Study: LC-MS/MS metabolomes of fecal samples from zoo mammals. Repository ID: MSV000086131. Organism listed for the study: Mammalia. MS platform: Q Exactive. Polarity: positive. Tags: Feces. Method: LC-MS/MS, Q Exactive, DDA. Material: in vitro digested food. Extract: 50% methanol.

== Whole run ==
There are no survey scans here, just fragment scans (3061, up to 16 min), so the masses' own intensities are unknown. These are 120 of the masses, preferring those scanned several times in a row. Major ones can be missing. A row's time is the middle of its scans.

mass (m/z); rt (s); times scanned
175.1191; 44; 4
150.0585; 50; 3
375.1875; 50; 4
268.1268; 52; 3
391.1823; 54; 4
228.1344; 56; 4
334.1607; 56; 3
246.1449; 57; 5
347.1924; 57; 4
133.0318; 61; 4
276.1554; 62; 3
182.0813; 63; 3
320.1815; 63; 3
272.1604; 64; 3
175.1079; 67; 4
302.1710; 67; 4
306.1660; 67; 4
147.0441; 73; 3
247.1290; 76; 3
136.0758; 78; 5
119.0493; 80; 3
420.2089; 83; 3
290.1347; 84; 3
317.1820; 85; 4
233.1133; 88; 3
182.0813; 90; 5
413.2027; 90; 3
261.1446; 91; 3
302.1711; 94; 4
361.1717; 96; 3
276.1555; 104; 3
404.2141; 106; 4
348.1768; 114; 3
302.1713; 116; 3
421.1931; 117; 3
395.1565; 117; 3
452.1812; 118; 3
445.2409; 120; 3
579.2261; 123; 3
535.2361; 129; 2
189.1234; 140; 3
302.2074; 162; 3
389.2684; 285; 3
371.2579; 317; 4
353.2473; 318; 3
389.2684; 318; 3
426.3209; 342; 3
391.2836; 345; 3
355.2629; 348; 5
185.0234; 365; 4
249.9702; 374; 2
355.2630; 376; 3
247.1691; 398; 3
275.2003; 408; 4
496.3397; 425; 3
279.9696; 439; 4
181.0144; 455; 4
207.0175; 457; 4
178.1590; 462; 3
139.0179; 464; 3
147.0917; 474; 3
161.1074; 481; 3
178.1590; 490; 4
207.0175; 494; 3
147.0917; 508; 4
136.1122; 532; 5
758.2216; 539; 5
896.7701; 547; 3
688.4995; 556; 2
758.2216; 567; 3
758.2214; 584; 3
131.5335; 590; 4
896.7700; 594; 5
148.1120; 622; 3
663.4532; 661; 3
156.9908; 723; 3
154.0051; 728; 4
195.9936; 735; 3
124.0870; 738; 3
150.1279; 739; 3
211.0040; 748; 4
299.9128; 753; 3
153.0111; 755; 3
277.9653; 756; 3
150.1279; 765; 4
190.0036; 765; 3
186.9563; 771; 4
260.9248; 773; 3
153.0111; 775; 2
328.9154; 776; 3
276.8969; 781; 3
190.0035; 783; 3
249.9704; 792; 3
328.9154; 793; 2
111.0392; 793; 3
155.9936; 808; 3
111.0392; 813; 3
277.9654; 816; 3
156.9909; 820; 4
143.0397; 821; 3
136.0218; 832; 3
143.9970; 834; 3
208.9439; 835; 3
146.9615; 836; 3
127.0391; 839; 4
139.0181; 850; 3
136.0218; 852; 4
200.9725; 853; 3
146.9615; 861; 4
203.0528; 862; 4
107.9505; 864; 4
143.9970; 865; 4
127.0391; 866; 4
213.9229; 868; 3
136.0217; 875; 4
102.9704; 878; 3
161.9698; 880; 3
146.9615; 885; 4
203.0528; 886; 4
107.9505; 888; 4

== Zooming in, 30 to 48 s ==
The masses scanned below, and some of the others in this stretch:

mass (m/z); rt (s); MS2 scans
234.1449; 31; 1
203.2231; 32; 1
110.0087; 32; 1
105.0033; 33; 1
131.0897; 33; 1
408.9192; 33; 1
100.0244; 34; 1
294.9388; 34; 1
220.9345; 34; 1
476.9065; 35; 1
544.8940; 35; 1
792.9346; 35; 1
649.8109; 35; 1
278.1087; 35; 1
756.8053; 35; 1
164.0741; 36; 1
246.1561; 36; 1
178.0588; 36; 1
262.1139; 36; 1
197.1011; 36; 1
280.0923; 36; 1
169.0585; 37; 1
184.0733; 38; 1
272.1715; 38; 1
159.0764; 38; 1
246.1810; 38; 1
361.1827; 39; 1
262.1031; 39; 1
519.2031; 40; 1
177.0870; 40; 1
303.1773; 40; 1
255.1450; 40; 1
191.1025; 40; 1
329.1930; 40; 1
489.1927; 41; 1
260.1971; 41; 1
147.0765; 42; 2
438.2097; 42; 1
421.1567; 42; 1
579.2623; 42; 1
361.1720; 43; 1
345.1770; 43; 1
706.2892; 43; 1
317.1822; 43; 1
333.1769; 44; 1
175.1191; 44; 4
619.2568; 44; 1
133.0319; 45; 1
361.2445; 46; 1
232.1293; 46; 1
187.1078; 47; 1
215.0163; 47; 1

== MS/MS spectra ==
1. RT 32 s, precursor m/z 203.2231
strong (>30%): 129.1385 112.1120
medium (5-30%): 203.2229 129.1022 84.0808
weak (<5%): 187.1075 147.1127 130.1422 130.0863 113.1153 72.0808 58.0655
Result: Assigned product ions: 129.1385 C7H17N2+, 84.0808 C5H10N+, 72.0808 C4H10N+, 58.0655 C3H8N+. Neutral formula C10H26N4 ([M+H]+); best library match Spermine, SMILES NCCCNCCCCNCCCN. Regioisomers cannot be ruled out by MS2.

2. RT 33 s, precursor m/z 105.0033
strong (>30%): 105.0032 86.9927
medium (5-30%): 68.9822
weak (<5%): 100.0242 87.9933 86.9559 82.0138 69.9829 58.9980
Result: Precursor loses H2O to 86.9927, 2 H2O to 68.9822. No confident formula. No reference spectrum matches.

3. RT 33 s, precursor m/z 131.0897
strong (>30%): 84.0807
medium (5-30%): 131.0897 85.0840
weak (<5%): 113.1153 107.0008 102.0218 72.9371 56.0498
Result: [M+H]+ of C6H11NO2; best candidate, uncertain: Pipecolic acid, O=C(O)C1CCCCN1. The selected precursor is its M+1 isotope peak. Estimated probability 0.59.

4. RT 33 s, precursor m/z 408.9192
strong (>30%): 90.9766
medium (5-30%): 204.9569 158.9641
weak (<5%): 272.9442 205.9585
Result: Reads as inorganic or metal-containing ion. Estimated probability 0.80.

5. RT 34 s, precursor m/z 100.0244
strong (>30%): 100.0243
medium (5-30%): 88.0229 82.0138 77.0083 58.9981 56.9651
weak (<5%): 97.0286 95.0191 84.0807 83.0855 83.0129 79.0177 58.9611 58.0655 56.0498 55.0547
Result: Probably not a sample metabolite as such: magnesium adduct ion, MgC2H6NO2+. Estimated probability 0.65.

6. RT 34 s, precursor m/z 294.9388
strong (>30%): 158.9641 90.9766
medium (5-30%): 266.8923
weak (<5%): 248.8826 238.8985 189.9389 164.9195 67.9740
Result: Reads as salt cluster ion. Estimated probability 0.80.

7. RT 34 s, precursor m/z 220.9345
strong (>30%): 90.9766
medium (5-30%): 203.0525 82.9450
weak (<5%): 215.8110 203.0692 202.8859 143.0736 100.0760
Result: Reads as inorganic or metal-containing ion. Estimated probability 0.65.

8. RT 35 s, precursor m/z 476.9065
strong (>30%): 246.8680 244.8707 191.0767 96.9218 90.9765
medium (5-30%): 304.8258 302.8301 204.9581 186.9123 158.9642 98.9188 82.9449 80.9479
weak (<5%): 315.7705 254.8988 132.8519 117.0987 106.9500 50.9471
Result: Reads as inorganic or metal-containing ion. Estimated probability 0.80.

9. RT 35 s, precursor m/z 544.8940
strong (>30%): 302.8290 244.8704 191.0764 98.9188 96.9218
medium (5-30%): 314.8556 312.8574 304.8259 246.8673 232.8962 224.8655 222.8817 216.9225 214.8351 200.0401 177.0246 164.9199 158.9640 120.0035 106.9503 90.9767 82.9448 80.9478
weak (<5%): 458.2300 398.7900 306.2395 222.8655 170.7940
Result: Reads as inorganic or metal-containing ion. Estimated probability 0.80.

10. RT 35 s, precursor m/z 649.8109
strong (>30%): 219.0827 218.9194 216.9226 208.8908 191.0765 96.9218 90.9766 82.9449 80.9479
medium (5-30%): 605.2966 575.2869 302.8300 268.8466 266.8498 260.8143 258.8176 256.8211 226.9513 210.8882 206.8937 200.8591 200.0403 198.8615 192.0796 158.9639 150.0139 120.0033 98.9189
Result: Reads as inorganic or metal-containing ion. Estimated probability 0.80.

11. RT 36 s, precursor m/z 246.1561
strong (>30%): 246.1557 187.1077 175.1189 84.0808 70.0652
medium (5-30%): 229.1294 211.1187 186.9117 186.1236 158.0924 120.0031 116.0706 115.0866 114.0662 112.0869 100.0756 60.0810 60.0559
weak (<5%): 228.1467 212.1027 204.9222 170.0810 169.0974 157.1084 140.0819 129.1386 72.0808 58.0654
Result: Assigned product ions: 175.1189 C6H15N4O2+, 84.0808 C5H10N+, 70.0652 C4H8N+. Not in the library, but it fragments like 2-(2-amino-5-carbamimidamidopentanamido)-3-methylpentanoic acid (CCC(C)C(NC(=O)C(N)CCCN=C(N)N)C(=O)O) offset by -42.0470 = -C3H6. 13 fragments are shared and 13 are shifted. That gives C9H19N5O3 ([M+H]+). The formula is firmer than the structure.

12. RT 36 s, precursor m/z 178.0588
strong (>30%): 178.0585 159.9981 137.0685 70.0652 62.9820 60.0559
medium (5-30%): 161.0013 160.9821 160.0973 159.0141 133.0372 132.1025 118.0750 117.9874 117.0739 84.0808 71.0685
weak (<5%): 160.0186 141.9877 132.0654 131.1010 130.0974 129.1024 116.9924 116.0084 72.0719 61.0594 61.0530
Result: Precursor loses CH3NO to 133.0372. Peaks explained: 133.0372 C5H6N2NaO+, 70.0652 C4H8N+. Ion formula probably C6H9N3NaO2+.

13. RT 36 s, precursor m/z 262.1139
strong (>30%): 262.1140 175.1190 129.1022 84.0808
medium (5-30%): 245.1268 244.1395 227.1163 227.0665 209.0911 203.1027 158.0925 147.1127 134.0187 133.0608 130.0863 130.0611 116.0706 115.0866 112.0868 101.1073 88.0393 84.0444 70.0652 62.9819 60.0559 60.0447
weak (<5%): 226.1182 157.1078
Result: Small ions: 158.0925 C6H12N3O2+, 60.0447 C2H6NO+. No confident formula. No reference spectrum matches.

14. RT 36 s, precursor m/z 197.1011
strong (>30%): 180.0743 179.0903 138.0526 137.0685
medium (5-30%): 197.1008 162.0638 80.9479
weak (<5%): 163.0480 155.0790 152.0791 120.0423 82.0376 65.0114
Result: Losses: H2O (water) to 179.0903. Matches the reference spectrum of Arginine. Formula C6H14N4O2, ion [M+Na]+, structure C(=O)(O)C(N)CCCNC(=N)N. A positional isomer or stereoisomer could give the same spectrum.

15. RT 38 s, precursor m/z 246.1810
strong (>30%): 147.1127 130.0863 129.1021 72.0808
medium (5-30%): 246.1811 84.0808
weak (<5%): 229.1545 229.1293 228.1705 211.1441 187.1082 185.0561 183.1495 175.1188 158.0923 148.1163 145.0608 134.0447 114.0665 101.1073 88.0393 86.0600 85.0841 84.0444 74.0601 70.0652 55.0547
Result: Fragments: 147.1127 C6H15N2O2+, 129.1021 C6H13N2O+. [M+H]+ of C11H23N3O3; a weak lead is Valyllysine, CC(C)C(N)C(=O)NC(CCCCN)C(=O)O or something close to it. Estimated probability 0.62.

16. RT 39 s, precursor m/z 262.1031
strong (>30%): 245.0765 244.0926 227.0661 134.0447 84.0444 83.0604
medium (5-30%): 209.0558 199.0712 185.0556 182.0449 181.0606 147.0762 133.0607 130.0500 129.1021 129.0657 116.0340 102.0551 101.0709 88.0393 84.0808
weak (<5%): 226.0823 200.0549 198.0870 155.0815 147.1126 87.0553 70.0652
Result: Precursor loses NH3 to 245.0765, H2O to 244.0926, H2O + NH3 to 227.0661, C5H7NO3 to 133.0607. Fragments: 244.0926 C9H14N3O5+, 134.0447 C4H8NO4+, 84.0444 C4H6NO+. [M+H]+ of C9H15N3O6; a weak lead is Gln-Asp, NC(=O)CCC(N)C(=O)NC(CC(=O)O)C(=O)O or something close to it. Estimated probability 0.51.

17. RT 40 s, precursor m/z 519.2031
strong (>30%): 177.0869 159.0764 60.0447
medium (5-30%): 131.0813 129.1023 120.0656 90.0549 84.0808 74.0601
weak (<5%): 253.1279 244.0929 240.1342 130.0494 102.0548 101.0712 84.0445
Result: Small ions: 159.0764 C6H11N2O3+, 131.0813 C5H11N2O2+, 129.1023 C6H13N2O+, 120.0656 C4H10NO3+, 60.0447 C2H6NO+. Candidate ion formulas, none certain: C18H35N2O15+ 0.50. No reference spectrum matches.

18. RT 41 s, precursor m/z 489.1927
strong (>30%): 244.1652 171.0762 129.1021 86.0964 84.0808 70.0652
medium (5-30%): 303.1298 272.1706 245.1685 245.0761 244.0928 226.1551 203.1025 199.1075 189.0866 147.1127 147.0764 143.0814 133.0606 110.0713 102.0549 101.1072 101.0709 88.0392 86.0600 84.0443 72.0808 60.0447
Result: Small ions: 171.0762 C7H11N2O3+, 129.1021 C6H13N2O+, 86.0964 C5H12N+, 84.0808 C5H10N+, 70.0652 C4H8N+. Possible markers: 86.0964 (leucine or isoleucine immonium), 84.0808 (lysine or pipecolate immonium), 70.0652 (proline immonium). No confident formula. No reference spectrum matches.

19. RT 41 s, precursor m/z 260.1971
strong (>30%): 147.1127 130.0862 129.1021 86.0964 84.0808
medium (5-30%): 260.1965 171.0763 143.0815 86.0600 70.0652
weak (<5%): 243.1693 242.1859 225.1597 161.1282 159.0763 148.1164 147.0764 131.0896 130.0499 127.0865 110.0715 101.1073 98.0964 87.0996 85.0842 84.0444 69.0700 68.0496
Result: Peaks explained: 147.1127 C6H15N2O2+, 130.0862 C6H12NO2+, 129.1021 C6H13N2O+, 86.0964 C5H12N+. C12H26N3O3+; most likely C12H25N3O3 as [M+H]+. No structure assigned. Estimated probability 0.98.
Chance of each structure for C12H25N3O3 [M+H]+: isoleucyl-lysine, CCC(C)C(N)C(=O)NC(CCCCN)C(=O)O, p=20% | leucyllysine, CC(C)CC(N)C(=O)NC(CCCCN)C(=O)O, p=12% | none of these, p=68%

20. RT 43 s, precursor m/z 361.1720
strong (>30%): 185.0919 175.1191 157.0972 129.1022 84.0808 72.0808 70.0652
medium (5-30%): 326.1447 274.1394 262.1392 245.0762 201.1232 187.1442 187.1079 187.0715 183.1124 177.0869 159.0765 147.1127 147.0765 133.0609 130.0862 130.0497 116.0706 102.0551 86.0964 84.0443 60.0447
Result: C14H25N4O7+; most likely C14H24N4O7 as [M+H]+. No structure assigned. Estimated probability 0.88.

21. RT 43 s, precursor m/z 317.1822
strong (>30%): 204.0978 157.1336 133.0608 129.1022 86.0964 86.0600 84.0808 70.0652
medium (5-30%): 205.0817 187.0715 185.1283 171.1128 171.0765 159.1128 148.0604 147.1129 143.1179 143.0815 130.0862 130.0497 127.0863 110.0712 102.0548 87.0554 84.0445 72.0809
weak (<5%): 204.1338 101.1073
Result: Fragments: 157.1336 C8H17N2O+, 133.0608 C4H9N2O3+, 129.1022 C6H13N2O+, 86.0964 C5H12N+, 84.0808 C5H10N+, 70.0652 C4H8N+. [M+H]+ of C13H24N4O5; a weak lead is Ile-Ala-Asn, CCC(C)C(N)C(=O)NC(C)C(=O)NC(CC(N)=O)C(=O)O or something close to it. Estimated probability 0.51.
Chance of each structure for C13H24N4O5 [M+H]+: Ile-Ala-Asn, CCC(C)C(N)C(=O)NC(C)C(=O)NC(CC(N)=O)C(=O)O, p=41% | none of these, p=59%

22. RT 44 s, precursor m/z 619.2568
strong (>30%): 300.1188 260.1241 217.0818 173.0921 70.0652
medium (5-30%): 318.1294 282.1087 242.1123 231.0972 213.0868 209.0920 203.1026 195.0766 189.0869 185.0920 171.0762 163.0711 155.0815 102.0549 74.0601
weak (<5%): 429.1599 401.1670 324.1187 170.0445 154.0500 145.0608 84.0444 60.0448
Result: C24H39N6O13+; most likely C24H38N6O13 as [M+H]+. No structure assigned. This scan alone may not settle the call. Estimated probability 0.92.
Chance of each structure for C24H38N6O13 [M+H]+: CC(O)C(NC(=O)C(N)CCC(=O)O)C(=O)NC(CCC(=O)O)C(=O)N1CCCC1C(=O)NCC(=O)NC(CO)C(=O)O (in silico), p=14% | none of these, p=86%

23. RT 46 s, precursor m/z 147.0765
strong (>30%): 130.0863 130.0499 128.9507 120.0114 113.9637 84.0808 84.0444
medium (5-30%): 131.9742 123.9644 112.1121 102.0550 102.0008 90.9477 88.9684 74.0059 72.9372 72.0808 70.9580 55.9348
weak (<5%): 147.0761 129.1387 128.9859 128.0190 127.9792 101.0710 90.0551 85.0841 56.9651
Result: Precursor loses NH3 to 130.0499. Fragment formulas: 130.0499 C5H8NO3+, 102.0550 C4H8NO2+, 101.0710 C4H9N2O+, 84.0444 C4H6NO+, 72.0808 C4H10N+. Ion formula C5H11N2O3+; adduct and structure open.

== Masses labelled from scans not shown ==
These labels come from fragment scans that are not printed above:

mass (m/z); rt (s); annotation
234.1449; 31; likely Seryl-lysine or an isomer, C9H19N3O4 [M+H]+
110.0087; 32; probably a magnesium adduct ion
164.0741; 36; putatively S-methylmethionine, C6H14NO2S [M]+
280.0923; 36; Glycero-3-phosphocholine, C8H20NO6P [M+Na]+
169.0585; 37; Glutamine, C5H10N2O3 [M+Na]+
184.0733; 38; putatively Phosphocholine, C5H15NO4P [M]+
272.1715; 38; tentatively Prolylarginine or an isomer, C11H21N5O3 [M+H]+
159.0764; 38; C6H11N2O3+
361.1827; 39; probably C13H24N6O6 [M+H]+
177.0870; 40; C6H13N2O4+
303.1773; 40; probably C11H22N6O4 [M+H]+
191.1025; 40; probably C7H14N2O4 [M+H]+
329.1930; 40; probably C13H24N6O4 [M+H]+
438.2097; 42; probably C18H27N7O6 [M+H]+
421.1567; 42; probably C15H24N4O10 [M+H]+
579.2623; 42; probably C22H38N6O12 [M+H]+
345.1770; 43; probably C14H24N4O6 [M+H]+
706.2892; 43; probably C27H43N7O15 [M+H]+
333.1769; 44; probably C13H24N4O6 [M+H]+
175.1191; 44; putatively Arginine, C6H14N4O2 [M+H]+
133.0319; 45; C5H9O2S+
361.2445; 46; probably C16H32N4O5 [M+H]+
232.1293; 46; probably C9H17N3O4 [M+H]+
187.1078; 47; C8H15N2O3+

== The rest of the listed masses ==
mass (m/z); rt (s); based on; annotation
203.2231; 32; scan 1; putatively Spermine, C10H26N4 [M+H]+
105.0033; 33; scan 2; no label
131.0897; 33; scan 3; perhaps an isotope peak of C6H12NO2+
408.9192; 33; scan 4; probably an inorganic or metal-containing ion
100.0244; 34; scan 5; probably a magnesium adduct ion
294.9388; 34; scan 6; probably a salt cluster ion
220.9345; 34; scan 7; probably an inorganic or metal-containing ion
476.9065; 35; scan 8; probably an inorganic or metal-containing ion
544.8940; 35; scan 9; probably an inorganic or metal-containing ion
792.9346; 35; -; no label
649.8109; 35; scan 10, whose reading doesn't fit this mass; no label
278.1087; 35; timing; probably [M+2Na-H]+ of the molecule that gives 234.1449 (likely Seryl-lysine or an isomer)
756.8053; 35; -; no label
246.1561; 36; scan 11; probably C9H19N5O3 [M+H]+
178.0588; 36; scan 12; tentatively C6H9N3NaO2+
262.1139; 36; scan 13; no label
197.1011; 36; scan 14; putatively Arginine, C6H14N4O2 [M+Na]+
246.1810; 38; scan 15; tentatively Valyllysine or an isomer, C11H23N3O3 [M+H]+
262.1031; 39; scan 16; tentatively Gln-Asp or an isomer, C9H15N3O6 [M+H]+
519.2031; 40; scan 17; no label
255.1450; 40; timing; probably [M+H-NH3]+ of the molecule that gives 272.1715 (tentatively Prolylarginine or an isomer)
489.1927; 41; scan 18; no label
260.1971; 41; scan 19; probably C12H25N3O3 [M+H]+
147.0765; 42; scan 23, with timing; probably [M+H]+ of the molecule that gives 169.0585 (Glutamine)
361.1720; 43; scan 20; probably C14H24N4O7 [M+H]+
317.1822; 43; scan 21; tentatively Ile-Ala-Asn or an isomer, C13H24N4O5 [M+H]+
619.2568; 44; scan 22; probably C24H38N6O13 [M+H]+
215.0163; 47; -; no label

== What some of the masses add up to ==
- At 31 s, 2 masses probably come from one molecule, likely Seryl-lysine or an isomer (C9H19N3O4): 234.1449 [M+H]+ and 278.1087 [M+2Na-H]+.
- At 37 s, 2 masses probably come from one molecule, Glutamine (C5H10N2O3): 169.0585 [M+Na]+ and 147.0765 [M+H]+.
- At 38 s, 2 masses probably come from one molecule, tentatively Prolylarginine or an isomer (C11H21N5O3): 272.1715 [M+H]+ and 255.1450 [M+H-NH3]+.